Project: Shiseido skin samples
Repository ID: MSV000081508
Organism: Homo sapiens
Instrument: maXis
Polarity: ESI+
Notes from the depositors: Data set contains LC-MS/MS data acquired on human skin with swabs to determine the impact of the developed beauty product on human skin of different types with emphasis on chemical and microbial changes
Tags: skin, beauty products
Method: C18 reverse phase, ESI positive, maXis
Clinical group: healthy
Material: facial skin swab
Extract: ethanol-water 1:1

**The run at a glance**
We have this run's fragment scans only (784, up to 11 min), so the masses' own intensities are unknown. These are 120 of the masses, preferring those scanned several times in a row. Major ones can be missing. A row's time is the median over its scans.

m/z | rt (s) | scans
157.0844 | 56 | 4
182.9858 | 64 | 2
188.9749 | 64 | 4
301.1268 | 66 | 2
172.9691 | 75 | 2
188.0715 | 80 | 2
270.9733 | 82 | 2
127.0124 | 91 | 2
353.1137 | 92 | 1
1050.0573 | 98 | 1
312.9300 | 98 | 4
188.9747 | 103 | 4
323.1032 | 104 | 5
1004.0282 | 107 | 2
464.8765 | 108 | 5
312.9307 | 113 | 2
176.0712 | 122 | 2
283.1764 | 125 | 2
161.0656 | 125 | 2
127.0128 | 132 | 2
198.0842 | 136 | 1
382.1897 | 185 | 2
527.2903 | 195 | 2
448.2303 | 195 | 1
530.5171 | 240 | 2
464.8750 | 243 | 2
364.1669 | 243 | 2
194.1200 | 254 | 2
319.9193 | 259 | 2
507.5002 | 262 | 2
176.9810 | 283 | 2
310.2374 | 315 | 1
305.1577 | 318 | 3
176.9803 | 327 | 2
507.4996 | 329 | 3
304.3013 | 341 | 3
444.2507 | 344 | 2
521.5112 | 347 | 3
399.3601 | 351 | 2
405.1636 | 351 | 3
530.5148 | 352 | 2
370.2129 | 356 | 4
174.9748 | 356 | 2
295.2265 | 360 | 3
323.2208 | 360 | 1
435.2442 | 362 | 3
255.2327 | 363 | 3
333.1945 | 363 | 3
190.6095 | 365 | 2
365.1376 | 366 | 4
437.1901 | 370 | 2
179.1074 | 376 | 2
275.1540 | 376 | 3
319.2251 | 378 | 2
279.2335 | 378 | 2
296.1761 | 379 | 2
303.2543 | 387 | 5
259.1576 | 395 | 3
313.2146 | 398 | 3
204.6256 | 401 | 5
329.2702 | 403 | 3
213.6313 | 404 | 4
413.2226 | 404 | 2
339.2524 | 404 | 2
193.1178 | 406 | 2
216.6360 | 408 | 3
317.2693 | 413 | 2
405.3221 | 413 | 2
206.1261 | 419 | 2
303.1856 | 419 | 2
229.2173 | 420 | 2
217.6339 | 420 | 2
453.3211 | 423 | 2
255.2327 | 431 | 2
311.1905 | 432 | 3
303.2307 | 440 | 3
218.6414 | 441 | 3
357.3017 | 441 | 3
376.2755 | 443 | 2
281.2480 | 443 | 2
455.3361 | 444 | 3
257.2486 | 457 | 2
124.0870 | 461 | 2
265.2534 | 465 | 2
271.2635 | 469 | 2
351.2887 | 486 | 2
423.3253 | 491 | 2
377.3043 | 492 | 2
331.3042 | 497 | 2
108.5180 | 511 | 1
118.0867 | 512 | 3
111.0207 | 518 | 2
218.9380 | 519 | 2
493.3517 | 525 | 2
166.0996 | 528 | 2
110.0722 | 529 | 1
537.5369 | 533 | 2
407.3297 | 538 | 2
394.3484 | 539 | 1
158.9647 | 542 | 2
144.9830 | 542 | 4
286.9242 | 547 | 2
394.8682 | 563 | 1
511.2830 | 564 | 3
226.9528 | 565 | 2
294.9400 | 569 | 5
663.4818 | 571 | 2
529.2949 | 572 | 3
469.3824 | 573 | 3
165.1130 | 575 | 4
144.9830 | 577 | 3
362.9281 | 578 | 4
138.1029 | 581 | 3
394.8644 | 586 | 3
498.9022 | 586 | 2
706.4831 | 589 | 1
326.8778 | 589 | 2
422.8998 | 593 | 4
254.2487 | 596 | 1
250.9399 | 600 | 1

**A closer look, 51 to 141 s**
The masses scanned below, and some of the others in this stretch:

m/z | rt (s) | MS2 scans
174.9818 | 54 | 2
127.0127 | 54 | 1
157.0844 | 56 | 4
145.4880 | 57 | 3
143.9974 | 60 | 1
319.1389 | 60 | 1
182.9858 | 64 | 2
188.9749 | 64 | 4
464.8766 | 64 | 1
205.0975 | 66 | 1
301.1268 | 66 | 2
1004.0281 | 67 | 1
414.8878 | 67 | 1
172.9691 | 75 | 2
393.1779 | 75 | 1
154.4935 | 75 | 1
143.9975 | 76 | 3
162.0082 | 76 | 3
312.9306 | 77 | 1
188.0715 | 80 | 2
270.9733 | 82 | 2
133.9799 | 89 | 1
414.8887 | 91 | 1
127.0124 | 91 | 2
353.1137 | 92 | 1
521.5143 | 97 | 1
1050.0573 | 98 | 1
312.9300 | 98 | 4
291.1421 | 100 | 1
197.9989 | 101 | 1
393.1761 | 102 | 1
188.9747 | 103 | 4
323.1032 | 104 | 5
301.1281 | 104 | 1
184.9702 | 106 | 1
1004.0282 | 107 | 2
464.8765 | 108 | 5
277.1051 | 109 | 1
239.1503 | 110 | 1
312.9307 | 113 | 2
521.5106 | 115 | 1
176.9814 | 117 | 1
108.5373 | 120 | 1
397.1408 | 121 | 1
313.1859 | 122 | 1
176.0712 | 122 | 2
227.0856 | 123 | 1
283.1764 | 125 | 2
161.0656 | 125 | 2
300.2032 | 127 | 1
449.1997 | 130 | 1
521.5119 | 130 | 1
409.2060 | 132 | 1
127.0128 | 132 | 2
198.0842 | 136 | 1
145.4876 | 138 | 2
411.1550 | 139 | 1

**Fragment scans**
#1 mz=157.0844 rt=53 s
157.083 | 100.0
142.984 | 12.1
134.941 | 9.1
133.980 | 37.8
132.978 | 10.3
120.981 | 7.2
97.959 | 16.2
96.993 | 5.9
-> Likely inorganic or metal-containing ion. This scan alone may not settle the call.

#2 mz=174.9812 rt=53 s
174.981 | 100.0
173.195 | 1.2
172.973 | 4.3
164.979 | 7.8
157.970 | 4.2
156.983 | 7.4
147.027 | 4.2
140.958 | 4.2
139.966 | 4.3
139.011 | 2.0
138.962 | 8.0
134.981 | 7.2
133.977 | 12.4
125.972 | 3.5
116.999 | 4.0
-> Likely inorganic or metal-containing ion. This scan alone may not settle the call.

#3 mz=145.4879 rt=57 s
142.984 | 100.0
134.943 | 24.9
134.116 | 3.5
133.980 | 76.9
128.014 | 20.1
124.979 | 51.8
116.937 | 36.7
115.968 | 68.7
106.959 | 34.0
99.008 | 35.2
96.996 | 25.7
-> Likely inorganic or metal-containing ion.

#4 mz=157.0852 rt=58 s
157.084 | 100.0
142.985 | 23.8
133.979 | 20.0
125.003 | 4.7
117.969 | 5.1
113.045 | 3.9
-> Likely inorganic or metal-containing ion. This scan alone may not settle the call.

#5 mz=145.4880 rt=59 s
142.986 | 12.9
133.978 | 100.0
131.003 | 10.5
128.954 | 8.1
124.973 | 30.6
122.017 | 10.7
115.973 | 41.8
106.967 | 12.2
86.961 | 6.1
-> Likely inorganic or metal-containing ion.

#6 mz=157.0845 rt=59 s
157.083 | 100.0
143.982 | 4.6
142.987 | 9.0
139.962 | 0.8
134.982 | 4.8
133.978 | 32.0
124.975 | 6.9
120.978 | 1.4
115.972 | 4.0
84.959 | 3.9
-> Likely inorganic or metal-containing ion.

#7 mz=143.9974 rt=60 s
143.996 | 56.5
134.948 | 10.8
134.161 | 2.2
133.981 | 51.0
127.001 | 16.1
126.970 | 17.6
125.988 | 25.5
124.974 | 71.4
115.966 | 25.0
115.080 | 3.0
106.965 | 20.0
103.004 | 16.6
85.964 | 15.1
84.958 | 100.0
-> Likely inorganic or metal-containing ion.

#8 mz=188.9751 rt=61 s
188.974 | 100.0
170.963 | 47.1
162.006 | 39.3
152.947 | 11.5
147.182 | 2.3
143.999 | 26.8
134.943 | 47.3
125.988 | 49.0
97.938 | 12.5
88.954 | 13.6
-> Likely inorganic or metal-containing ion.

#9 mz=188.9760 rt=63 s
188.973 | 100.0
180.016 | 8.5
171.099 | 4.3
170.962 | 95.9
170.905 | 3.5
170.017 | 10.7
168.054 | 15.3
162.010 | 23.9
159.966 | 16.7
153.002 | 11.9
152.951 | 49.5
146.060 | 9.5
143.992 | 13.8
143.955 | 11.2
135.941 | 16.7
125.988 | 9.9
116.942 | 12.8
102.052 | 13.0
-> Likely inorganic or metal-containing ion. This scan alone may not settle the call.

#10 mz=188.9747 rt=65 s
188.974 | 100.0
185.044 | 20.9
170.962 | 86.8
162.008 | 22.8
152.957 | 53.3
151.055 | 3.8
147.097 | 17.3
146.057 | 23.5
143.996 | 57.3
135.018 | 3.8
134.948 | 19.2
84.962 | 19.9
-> Likely inorganic or metal-containing ion.

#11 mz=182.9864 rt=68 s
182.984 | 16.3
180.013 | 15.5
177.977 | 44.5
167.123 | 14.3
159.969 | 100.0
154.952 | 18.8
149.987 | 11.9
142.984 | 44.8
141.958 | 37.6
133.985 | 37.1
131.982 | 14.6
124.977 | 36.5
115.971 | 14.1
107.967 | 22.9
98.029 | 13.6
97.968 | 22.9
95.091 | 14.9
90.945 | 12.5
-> Ion formula probably C9H4NaOS+. This scan alone may not settle the call. Much of the strong signal is not assigned to this ion.

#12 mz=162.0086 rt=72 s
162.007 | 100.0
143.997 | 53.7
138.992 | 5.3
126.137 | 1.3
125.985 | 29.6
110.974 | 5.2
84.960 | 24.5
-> Likely inorganic or metal-containing ion.

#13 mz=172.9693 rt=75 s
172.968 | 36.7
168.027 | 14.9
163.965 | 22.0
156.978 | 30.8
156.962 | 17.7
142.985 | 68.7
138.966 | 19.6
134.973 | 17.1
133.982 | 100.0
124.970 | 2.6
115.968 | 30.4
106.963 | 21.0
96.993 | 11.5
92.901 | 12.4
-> Likely inorganic or metal-containing ion. This scan alone may not settle the call.

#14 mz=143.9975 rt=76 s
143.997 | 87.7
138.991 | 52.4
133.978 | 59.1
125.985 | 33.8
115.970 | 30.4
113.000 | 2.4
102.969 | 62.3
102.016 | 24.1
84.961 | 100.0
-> Likely inorganic or metal-containing ion.

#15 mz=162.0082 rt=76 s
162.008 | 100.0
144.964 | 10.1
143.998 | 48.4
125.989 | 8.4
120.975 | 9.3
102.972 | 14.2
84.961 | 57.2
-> Likely inorganic or metal-containing ion.

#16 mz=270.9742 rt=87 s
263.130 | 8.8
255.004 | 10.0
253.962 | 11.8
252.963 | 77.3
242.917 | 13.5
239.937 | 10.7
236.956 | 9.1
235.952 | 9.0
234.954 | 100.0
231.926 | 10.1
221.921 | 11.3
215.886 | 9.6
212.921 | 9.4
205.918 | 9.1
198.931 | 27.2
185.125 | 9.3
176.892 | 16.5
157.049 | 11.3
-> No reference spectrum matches. No formula scored well. Losses from the precursor: H2O to 252.963, 2 H2O to 234.954.

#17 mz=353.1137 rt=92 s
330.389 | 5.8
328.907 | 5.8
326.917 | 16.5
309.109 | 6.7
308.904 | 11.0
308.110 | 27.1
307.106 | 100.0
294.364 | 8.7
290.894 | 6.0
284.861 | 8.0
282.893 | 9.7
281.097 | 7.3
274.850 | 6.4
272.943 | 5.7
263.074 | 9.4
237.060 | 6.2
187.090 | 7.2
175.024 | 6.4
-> Ion formula probably C19H17N2O5+. This scan alone may not settle the call.
Peak formulas, by exact mass:
307.106 C18H15N2O3+ loss of CH2O2

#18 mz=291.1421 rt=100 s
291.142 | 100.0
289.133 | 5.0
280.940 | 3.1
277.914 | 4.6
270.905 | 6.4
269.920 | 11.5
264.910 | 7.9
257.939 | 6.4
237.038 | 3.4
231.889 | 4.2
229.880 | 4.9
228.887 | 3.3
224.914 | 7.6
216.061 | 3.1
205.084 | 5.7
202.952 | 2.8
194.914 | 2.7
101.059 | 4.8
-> Ion formula probably C11H24NaO7+. Another ion of the same compound would help confirm this.

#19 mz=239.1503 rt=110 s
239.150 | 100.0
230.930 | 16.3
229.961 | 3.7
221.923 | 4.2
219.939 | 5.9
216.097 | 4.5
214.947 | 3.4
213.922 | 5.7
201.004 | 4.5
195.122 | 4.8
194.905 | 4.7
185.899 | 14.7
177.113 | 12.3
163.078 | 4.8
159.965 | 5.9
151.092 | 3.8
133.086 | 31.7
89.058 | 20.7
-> Ion formula C10H23O6+; adduct and structure open. This scan alone may not settle the call.

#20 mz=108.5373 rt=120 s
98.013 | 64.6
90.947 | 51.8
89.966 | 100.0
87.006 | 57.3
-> Likely inorganic or metal-containing ion. This scan alone may not settle the call.

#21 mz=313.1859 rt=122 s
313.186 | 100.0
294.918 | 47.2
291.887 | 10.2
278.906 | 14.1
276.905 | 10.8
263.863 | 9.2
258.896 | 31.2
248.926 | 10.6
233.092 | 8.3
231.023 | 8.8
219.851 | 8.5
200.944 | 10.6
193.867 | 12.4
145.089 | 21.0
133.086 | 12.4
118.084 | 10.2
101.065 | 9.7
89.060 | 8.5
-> Ion formula C13H29O8+; adduct and structure open. This scan alone may not settle the call.

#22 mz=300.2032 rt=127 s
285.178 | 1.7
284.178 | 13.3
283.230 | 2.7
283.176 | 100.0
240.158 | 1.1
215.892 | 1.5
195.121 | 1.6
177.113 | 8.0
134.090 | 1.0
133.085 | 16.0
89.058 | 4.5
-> [M+NH4]+ of C12H26O7: Hexaethylene glycol, OCCOCCOCCOCCOCCOCCO. Class: Organooxygen compounds.
Peak formulas, by exact mass:
89.058 C4H9O2+ (piece *CCOCCO)
133.085 C6H13O3+ (piece *CCOCCOCCO)
283.176 C12H27O7+ loss of NH3
Ranked candidates for C12H26O7 [M+NH4]+:
Hexaethylene glycol, OCCOCCOCCOCCOCCOCCO (0.96)
something else (0.04)

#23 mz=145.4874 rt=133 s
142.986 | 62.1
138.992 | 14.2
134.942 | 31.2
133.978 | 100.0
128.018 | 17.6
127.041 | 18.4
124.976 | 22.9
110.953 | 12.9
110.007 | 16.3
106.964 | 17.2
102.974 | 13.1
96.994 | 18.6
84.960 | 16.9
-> Likely inorganic or metal-containing ion.

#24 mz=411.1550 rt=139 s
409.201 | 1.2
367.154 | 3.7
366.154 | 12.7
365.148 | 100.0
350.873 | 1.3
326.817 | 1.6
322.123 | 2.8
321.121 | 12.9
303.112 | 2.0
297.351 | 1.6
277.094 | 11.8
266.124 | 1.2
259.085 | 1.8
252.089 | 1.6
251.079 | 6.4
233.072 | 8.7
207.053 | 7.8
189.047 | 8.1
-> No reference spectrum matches. Tentative formulas, best first: C22H23N2O6+ 0.68. If right, neutral C22H22N2O6, [M+H]+. If C22H23N2O6+: peaks explained: 365.148 C21H21N2O4+, 321.121 C19H17N2O3+, 233.072 C15H9N2O+. Losses from the precursor: CH2O2 to 365.148.

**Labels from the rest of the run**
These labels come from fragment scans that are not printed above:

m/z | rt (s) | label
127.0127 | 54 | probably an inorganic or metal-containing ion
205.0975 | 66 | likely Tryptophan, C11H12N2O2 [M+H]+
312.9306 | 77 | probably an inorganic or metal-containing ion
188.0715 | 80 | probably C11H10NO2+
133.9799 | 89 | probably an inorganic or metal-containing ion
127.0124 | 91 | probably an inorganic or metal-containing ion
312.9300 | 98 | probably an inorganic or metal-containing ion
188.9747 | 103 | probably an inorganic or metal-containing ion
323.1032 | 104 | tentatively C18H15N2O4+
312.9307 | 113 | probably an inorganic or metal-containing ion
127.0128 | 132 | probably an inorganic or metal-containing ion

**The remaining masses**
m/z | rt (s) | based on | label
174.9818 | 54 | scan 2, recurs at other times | probably an inorganic or metal-containing ion (perhaps background, or a peak's tail)
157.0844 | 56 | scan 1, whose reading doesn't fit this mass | not assigned
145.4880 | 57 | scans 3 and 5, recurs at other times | probably an inorganic or metal-containing ion (perhaps background, or a peak's tail)
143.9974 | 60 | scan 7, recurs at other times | probably an inorganic or metal-containing ion (perhaps background, or a peak's tail)
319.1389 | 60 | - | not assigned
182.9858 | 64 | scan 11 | tentatively C9H4NaOS+ (the spectrum may be mixed)
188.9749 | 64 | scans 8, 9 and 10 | probably an inorganic or metal-containing ion
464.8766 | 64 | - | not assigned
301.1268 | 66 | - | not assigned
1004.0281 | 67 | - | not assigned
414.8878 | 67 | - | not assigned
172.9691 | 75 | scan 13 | probably an inorganic or metal-containing ion
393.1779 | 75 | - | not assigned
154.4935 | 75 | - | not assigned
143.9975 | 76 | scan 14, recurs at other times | probably an inorganic or metal-containing ion (perhaps background, or a peak's tail)
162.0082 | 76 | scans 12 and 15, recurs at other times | probably an inorganic or metal-containing ion (perhaps background, or a peak's tail)
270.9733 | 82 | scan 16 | not assigned
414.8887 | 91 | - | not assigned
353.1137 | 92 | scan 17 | tentatively C19H17N2O5+
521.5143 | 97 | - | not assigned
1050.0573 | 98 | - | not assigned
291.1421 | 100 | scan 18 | tentatively C11H24NaO7+
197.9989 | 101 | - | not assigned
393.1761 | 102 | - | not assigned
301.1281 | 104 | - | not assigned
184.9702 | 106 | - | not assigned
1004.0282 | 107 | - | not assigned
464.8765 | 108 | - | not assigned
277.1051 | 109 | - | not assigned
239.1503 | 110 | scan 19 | probably C10H23O6+
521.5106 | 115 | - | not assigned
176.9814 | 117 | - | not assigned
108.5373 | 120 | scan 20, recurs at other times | probably an inorganic or metal-containing ion (perhaps background, or a peak's tail)
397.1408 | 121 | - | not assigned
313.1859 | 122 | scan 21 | probably C13H29O8+
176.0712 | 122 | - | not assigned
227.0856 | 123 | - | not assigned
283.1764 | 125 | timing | probably [M+H]+ of the molecule that gives 300.2032 (Hexaethylene glycol), usually a lab contaminant
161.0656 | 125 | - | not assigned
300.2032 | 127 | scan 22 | Hexaethylene glycol, C12H26O7 [M+NH4]+, usually a lab contaminant
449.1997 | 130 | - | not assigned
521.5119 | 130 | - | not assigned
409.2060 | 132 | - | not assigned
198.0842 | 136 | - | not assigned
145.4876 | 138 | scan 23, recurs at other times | probably an inorganic or metal-containing ion (perhaps background, or a peak's tail)
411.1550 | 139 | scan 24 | not assigned

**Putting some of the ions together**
- At 127 s, 2 masses probably come from one molecule, Hexaethylene glycol (C12H26O7), usually a lab contaminant: 300.2032 [M+NH4]+ and 283.1764 [M+H]+.